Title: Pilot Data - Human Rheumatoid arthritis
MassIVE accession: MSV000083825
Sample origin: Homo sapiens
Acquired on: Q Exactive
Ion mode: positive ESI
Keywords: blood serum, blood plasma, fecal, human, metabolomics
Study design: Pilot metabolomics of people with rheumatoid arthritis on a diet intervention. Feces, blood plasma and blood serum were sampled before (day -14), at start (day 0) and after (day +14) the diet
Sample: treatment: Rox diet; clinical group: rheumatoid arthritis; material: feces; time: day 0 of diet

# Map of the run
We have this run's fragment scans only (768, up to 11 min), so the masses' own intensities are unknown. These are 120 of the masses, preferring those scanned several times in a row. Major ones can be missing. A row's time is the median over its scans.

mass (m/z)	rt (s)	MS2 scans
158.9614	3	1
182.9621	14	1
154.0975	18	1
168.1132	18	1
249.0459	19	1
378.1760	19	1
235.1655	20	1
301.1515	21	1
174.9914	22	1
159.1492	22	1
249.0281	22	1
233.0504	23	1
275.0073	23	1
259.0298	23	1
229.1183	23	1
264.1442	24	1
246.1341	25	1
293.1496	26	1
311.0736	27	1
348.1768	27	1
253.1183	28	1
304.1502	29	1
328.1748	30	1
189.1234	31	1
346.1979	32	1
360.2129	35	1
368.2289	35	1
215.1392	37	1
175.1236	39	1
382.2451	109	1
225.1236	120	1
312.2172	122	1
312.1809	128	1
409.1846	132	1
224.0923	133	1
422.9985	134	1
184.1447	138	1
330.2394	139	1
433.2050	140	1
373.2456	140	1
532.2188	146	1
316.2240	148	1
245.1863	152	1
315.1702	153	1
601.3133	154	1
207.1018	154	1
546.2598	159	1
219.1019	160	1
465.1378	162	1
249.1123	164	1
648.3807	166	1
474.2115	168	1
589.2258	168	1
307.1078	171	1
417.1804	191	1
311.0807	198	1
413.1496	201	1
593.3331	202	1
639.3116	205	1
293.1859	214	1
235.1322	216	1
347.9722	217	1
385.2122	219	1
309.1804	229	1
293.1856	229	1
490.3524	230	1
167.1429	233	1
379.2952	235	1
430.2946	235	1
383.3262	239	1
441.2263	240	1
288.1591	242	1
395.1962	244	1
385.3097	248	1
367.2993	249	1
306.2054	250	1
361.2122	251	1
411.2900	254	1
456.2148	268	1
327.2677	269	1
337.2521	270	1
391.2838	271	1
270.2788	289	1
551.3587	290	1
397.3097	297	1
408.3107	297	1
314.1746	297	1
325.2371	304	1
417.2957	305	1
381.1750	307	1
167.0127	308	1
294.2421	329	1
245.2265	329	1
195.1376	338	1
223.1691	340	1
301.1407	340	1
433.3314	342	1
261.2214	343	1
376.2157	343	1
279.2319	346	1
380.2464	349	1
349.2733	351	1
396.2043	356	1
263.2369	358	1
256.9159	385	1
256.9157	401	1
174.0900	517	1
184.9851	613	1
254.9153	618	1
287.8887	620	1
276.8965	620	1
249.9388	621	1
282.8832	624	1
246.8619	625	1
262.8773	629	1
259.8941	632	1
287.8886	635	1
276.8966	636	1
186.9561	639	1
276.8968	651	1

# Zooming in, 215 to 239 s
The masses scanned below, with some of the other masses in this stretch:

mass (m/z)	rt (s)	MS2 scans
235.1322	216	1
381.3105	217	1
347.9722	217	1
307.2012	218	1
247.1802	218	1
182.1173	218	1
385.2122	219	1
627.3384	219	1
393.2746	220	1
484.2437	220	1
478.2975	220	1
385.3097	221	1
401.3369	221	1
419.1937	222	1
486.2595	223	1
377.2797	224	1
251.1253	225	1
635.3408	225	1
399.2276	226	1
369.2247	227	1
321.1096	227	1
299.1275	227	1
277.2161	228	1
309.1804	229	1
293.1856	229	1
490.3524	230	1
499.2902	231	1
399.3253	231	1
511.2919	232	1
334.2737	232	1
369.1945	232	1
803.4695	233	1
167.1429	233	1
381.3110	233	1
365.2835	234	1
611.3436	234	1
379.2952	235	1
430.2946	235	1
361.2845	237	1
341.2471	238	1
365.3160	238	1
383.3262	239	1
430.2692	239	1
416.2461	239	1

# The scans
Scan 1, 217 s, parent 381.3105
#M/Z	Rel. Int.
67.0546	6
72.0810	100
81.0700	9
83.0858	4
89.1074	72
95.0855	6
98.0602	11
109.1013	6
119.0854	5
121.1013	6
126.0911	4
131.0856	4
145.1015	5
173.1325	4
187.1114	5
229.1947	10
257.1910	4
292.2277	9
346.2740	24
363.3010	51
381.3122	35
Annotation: Ion C22H41N2O3+, likely [M+H]+ of C22H40N2O3; structure open.
Chance of each structure for C22H40N2O3 [M+H]+: CCCCCC(O)C=CC1CCC(=O)C1CCCCC(=O)NCCCCN (in silico) 0.11 | not listed 0.89
Peak assignments: 67.0546 C5H7+ | 72.0810 C4H10N+ | 81.0700 C6H9+ | 83.0858 C6H11+ | 89.1074 C4H13N2+ | 95.0855 C7H11+ | 98.0602 C5H8NO+ | 109.1013 C8H13+ | 119.0854 C9H11+ | 121.1013 C9H13+ | 126.0911 C7H12NO+ | 131.0856 C10H11+ | 145.1015 C11H13+ | 173.1325 C13H17+ | 187.1114 C13H15O+ | 292.2277 C18H30NO2+ loss of C4H11NO | 346.2740 C22H36NO2+ loss of H2O + NH3 | 363.3010 C22H39N2O2+ loss of H2O | 381.3122 precursor

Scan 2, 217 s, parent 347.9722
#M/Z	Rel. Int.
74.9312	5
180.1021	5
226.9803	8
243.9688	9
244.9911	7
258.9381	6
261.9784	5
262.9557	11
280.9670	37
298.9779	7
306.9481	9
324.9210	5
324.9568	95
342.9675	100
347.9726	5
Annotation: Reads as inorganic or metal-containing ion.

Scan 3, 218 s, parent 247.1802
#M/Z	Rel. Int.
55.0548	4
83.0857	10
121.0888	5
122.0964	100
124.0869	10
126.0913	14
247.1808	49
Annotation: Composition C15H23N2O+; not identified further.
Peak assignments: 55.0548 C4H7+ | 83.0857 C6H11+ | 122.0964 C8H12N+ | 126.0913 C7H12NO+ | 247.1808 precursor

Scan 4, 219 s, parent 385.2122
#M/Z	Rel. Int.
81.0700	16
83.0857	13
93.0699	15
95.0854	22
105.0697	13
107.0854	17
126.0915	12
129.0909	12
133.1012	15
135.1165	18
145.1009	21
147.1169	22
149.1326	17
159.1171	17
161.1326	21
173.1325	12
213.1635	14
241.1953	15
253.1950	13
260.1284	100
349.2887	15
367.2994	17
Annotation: Candidate ion formulas, none certain: C22H29N2O4+, score 0.67. Top candidate: [M+H]+ of C22H28N2O4. Under C22H29N2O4+: fragments: 260.1284 C15H18NO3+, 253.1950 C19H25+, 241.1953 C18H25+, 213.1635 C16H21+, 173.1325 C13H17+, 161.1326 C12H17+, 159.1171 C12H15+, 149.1326 C11H17+, 147.1169 C11H15+, 145.1009 C11H13+, 135.1165 C10H15+, 133.1012 C10H13+, 129.0909 C7H13O2+, 126.0915 C7H12NO+, 107.0854 C8H11+, 105.0697 C8H9+, 95.0854 C7H11+, 93.0699 C7H9+, 83.0857 C6H11+, 81.0700 C6H9+.

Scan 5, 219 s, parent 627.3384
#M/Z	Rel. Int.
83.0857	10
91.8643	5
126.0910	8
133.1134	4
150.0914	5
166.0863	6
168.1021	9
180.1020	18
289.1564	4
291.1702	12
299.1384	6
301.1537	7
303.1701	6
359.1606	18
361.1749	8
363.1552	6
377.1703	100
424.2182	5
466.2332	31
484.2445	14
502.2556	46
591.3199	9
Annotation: Ion C33H47N4O8+, likely [M+H]+ of C33H46N4O8; structure open. Likely class: Tetrapyrroles and derivatives.
Peak assignments: 83.0857 C6H11+ | 126.0910 C7H12NO+ | 150.0914 C9H12NO+ | 166.0863 C9H12NO2+ | 168.1021 C9H14NO2+ | 180.1020 C10H14NO2+ | 291.1702 C16H23N2O3+ | 299.1384 C17H19N2O3+ | 301.1537 C17H21N2O3+ | 303.1701 C17H23N2O3+ | 359.1606 C19H23N2O5+ | 361.1749 C19H25N2O5+ | 363.1552 C18H23N2O6+ | 377.1703 C19H25N2O6+ | 466.2332 C26H32N3O5+ | 484.2445 C26H34N3O6+ | 502.2556 C26H36N3O7+ | 591.3199 C33H43N4O6+ loss of 2 H2O

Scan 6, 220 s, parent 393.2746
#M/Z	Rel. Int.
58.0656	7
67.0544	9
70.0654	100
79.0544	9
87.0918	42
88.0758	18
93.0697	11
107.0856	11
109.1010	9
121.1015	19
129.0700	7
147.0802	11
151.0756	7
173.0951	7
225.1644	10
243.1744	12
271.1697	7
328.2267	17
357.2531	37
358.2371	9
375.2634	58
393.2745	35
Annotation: Ion C22H37N2O4+, likely [M+H]+ of C22H36N2O4; structure open.
Peak assignments: 58.0656 C3H8N+ | 67.0544 C5H7+ | 70.0654 C4H8N+ | 79.0544 C6H7+ | 87.0918 C4H11N2+ | 88.0758 C4H10NO+ | 93.0697 C7H9+ | 107.0856 C8H11+ | 109.1010 C8H13+ | 121.1015 C9H13+ | 129.0700 C10H9+ | 147.0802 C10H11O+ | 151.0756 C9H11O2+ | 243.1744 C17H23O+ | 328.2267 C21H30NO2+ | 357.2531 C22H33N2O2+ loss of 2 H2O | 358.2371 C22H32NO3+ loss of H2O + NH3 | 375.2634 C22H35N2O3+ loss of H2O | 393.2745 precursor

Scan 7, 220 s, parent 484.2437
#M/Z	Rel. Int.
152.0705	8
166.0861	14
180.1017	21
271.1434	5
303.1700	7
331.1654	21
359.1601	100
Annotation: Ion C26H34N3O6+, likely [M+H]+ of C26H33N3O6; structure open. Likely class: Tetrapyrroles and derivatives.
Peak assignments: 152.0705 C8H10NO2+ | 166.0861 C9H12NO2+ | 180.1017 C10H14NO2+ | 271.1434 C16H19N2O2+ | 303.1700 C17H23N2O3+ | 331.1654 C18H23N2O4+ | 359.1601 C19H23N2O5+

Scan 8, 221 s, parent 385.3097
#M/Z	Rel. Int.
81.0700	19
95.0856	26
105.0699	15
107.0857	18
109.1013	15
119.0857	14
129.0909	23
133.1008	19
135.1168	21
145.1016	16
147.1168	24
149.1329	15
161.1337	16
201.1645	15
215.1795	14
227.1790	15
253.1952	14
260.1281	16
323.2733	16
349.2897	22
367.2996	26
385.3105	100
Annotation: Composition C26H41O2+; not identified further. Likely class: Steroids and steroid derivatives.
Peak assignments: 81.0700 C6H9+ | 95.0856 C7H11+ | 105.0699 C8H9+ | 107.0857 C8H11+ | 109.1013 C8H13+ | 119.0857 C9H11+ | 129.0909 C7H13O2+ | 133.1008 C10H13+ | 135.1168 C10H15+ | 145.1016 C11H13+ | 147.1168 C11H15+ | 149.1329 C11H17+ | 201.1645 C15H21+ | 215.1795 C16H23+ | 227.1790 C17H23+ | 253.1952 C19H25+ | 323.2733 C24H35+ loss of C2H6O2 | 349.2897 C26H37+ loss of 2 H2O | 367.2996 C26H39O+ loss of H2O | 385.3105 precursor

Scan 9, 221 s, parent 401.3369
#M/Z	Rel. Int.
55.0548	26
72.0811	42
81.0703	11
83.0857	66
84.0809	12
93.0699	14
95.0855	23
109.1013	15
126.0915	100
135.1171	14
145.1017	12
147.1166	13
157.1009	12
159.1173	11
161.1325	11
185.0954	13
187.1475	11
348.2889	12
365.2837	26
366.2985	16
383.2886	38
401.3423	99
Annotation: By mass alone: 161.1325 C12H17+, 159.1173 C12H15+, 157.1009 C12H13+, 147.1166 C11H15+, 145.1017 C11H13+, 135.1171 C10H15+, 126.0915 C7H12NO+, 109.1013 C8H13+, 95.0855 C7H11+, 93.0699 C7H9+, 84.0809 C5H10N+, 83.0857 C6H11+, 81.0703 C6H9+, 72.0811 C4H10N+. Candidate ion formulas, none certain: C22H45N2O4+, score 0.43.

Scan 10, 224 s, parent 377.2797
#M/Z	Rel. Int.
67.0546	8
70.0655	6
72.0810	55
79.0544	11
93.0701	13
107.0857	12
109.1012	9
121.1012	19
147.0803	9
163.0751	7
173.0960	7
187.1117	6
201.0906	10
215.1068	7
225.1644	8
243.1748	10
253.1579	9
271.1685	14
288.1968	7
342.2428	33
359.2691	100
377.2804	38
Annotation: Ion C22H37N2O3+, likely [M+H]+ of C22H36N2O3; structure open.
Peak assignments: 67.0546 C5H7+ | 70.0655 C4H8N+ | 72.0810 C4H10N+ | 79.0544 C6H7+ | 93.0701 C7H9+ | 107.0857 C8H11+ | 109.1012 C8H13+ | 121.1012 C9H13+ | 147.0803 C10H11O+ | 163.0751 C10H11O2+ | 173.0960 C12H13O+ | 187.1117 C13H15O+ | 201.0906 C13H13O2+ | 243.1748 C17H23O+ | 288.1968 C18H26NO2+ loss of C4H11NO | 342.2428 C22H32NO2+ loss of H2O + NH3 | 359.2691 C22H35N2O2+ loss of H2O | 377.2804 precursor

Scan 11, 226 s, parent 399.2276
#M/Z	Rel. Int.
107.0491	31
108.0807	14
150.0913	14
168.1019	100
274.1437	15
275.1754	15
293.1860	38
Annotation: Ion C23H31N2O4+, likely [M+H]+ of C23H30N2O4; structure open.
Peak assignments: 107.0491 C7H7O+ | 108.0807 C7H10N+ | 150.0913 C9H12NO+ | 168.1019 C9H14NO2+ | 274.1437 C16H20NO3+ | 275.1754 C16H23N2O2+ | 293.1860 C16H25N2O3+

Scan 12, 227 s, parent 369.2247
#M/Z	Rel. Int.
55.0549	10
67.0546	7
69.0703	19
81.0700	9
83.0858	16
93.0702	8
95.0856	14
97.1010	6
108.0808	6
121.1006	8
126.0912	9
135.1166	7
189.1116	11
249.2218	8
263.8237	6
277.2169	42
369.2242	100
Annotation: By mass alone: 135.1166 C10H15+, 126.0912 C7H12NO+, 121.1006 C9H13+, 108.0808 C7H10N+, 97.1010 C7H13+, 95.0856 C7H11+, 93.0702 C7H9+, 83.0858 C6H11+, 81.0700 C6H9+, 69.0703 C5H9+, 67.0546 C5H7+.

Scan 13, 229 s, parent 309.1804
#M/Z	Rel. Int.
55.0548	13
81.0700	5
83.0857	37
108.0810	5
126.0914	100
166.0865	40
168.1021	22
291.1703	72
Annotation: Level 4: C16H24N2O4 | [M+H]+.
Peak assignments: 55.0548 C4H7+ | 81.0700 C6H9+ | 83.0857 C6H11+ | 108.0810 C7H10N+ | 126.0914 C7H12NO+ | 166.0865 C9H12NO2+ | 168.1021 C9H14NO2+ | 291.1703 C16H23N2O3+ loss of H2O

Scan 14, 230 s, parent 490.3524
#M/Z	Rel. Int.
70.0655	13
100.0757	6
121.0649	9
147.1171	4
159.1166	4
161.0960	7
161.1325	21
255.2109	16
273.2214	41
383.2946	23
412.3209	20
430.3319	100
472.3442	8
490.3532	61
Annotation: Composition C29H48NO5+; not identified further. Likely class: Steroids and steroid derivatives.
Peak assignments: 70.0655 C4H8N+ | 100.0757 C5H10NO+ | 121.0649 C8H9O+ | 147.1171 C11H15+ | 159.1166 C12H15+ | 161.0960 C11H13O+ | 161.1325 C12H17+ | 255.2109 C19H27+ | 273.2214 C19H29O+ | 383.2946 C26H39O2+ | 412.3209 C27H42NO2+ loss of C2H6O3 | 430.3319 C27H44NO3+ loss of C2H4O2 | 490.3532 precursor

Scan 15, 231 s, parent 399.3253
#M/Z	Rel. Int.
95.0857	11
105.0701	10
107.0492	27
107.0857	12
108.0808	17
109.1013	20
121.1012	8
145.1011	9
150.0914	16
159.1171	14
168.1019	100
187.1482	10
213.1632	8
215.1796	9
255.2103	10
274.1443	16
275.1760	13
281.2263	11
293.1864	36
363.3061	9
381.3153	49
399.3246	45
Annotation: Tentative composition C27H43O2+. This ion alone may not settle the call.

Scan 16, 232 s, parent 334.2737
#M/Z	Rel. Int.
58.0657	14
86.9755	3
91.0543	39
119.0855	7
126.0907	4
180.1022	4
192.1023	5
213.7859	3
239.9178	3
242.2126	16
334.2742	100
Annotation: Ion C21H36NO2+, likely [M]+ of C21H36NO2; structure open. Likely class: Benzene and substituted derivatives.
Chance of each structure for C21H36NO2 [M]+: C[N+](C)(CCCCCCCCCCCC(=O)O)Cc1ccccc1 (in silico) 0.20 | not listed 0.80
Peak assignments: 58.0657 C3H8N+ | 91.0543 C7H7+ | 119.0855 C9H11+ | 126.0907 C7H12NO+ | 180.1022 C10H14NO2+ | 192.1023 C11H14NO2+ | 334.2742 precursor

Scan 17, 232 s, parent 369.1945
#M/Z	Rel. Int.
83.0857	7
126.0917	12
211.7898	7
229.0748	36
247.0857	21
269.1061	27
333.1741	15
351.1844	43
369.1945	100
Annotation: Mass differences fit H2O to 351.1844, 2 H2O to 333.1741. By mass alone: 126.0917 C7H12NO+, 83.0857 C6H11+. Candidate ion formulas, none certain: C17H29N4O3S+, score 0.40.

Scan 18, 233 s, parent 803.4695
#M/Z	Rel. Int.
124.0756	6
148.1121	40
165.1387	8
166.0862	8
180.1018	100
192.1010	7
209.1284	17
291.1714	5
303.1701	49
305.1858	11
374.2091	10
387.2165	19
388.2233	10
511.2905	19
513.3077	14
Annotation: By mass alone: 165.1387 C10H17N2+, 148.1121 C10H14N+, 124.0756 C7H10NO+.

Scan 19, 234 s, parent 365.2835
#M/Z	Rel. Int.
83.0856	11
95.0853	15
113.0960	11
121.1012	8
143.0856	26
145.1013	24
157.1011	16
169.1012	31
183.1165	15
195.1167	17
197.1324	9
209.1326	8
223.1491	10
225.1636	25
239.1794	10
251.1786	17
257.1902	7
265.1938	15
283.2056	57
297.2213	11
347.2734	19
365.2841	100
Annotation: Composition C26H37O+; not identified further.
Peak assignments: 83.0856 C6H11+ | 95.0853 C7H11+ | 113.0960 C7H13O+ | 121.1012 C9H13+ | 143.0856 C11H11+ | 145.1013 C11H13+ | 157.1011 C12H13+ | 169.1012 C13H13+ | 183.1165 C14H15+ | 195.1167 C15H15+ | 197.1324 C15H17+ | 209.1326 C16H17+ | 223.1491 C17H19+ | 225.1636 C17H21+ | 239.1794 C18H23+ | 251.1786 C19H23+ | 257.1902 C18H25O+ | 283.2056 C20H27O+ loss of C6H10 | 297.2213 C21H29O+ loss of C5H8 | 347.2734 C26H35+ loss of H2O | 365.2841 precursor

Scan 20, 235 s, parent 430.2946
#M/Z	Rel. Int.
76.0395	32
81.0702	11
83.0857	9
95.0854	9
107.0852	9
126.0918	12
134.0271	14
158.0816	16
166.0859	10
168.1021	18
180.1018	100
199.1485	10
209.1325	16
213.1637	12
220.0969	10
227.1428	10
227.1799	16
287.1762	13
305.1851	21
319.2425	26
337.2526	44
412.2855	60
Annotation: Tentative composition C26H40NO4+. This scan alone may not settle the call.
Peak assignments: 76.0395 C2H6NO2+ | 81.0702 C6H9+ | 83.0857 C6H11+ | 95.0854 C7H11+ | 107.0852 C8H11+ | 126.0918 C7H12NO+ | 158.0816 C7H12NO3+ | 166.0859 C9H12NO2+ | 168.1021 C9H14NO2+ | 180.1018 C10H14NO2+ | 199.1485 C15H19+ | 209.1325 C16H17+ | 213.1637 C16H21+ | 220.0969 C12H14NO3+ | 227.1428 C16H19O+ | 227.1799 C17H23+ | 319.2425 C24H31+ | 337.2526 C24H33O+ loss of C2H7NO3 | 412.2855 C26H38NO3+ loss of H2O

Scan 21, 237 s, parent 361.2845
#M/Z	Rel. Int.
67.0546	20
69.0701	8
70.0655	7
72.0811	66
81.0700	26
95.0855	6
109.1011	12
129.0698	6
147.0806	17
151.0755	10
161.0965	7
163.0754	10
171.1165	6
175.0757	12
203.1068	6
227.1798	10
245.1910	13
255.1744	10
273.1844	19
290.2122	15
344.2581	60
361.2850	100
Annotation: Composition C22H37N2O2+; not identified further.
Peak assignments: 67.0546 C5H7+ | 69.0701 C5H9+ | 70.0655 C4H8N+ | 72.0811 C4H10N+ | 81.0700 C6H9+ | 95.0855 C7H11+ | 109.1011 C8H13+ | 129.0698 C10H9+ | 147.0806 C10H11O+ | 151.0755 C9H11O2+ | 161.0965 C11H13O+ | 163.0754 C10H11O2+ | 171.1165 C13H15+ | 175.0757 C11H11O2+ | 203.1068 C13H15O2+ | 227.1798 C17H23+ | 245.1910 C17H25O+ | 273.1844 C18H25O2+ loss of C4H12N2 | 290.2122 C18H28NO2+ loss of C4H9N | 344.2581 C22H34NO2+ loss of NH3 | 361.2850 precursor

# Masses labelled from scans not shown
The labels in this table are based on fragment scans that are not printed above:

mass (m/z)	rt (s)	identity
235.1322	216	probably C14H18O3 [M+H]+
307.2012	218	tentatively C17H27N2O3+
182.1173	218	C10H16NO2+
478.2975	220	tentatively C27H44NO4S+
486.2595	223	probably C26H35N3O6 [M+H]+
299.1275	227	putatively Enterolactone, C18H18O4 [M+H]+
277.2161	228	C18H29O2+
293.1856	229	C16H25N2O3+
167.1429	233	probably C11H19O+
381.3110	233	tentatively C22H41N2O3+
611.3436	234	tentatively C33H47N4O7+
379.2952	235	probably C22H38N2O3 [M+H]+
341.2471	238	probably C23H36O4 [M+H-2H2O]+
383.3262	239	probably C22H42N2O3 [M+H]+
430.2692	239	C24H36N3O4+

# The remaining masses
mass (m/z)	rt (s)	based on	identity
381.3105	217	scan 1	probably C22H40N2O3 [M+H]+
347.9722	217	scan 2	probably an inorganic or metal-containing ion
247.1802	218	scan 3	C15H23N2O+
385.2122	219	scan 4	unknown
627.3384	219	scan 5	probably C33H46N4O8 [M+H]+
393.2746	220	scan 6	probably C22H36N2O4 [M+H]+
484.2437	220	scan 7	probably C26H33N3O6 [M+H]+
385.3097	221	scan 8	C26H41O2+
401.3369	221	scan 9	unknown
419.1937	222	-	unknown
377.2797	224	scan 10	probably C22H36N2O3 [M+H]+
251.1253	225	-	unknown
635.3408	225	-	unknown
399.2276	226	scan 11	probably C23H30N2O4 [M+H]+
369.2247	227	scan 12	unknown
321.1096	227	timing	probably [M+Na]+ of the molecule that gives 299.1275 (putatively Enterolactone)
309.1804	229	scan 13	probably C16H24N2O4 [M+H]+
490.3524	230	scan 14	C29H48NO5+
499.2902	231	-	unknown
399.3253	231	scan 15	tentatively C27H43O2+
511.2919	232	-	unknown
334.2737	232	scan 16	probably C21H36NO2 [M]+
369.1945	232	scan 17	unknown
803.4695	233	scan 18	unknown
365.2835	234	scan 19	C26H37O+
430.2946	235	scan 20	tentatively C26H40NO4+
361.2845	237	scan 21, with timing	probably [M+H-H2O]+ of the molecule that gives 379.2952 (C22H38N2O3)
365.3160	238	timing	probably [M+H-H2O]+ of the molecule that gives 383.3262 (C22H42N2O3)
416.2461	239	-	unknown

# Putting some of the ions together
- At 227 s, 2 masses probably come from one molecule, putatively Enterolactone (C18H18O4): 299.1275 [M+H]+ and 321.1096 [M+Na]+.
- At 235 s, 2 masses probably come from one molecule, C22H38N2O3: 379.2952 [M+H]+ and 361.2845 [M+H-H2O]+.
- At 239 s, 2 masses probably come from one molecule, C22H42N2O3: 383.3262 [M+H]+ and 365.3160 [M+H-H2O]+.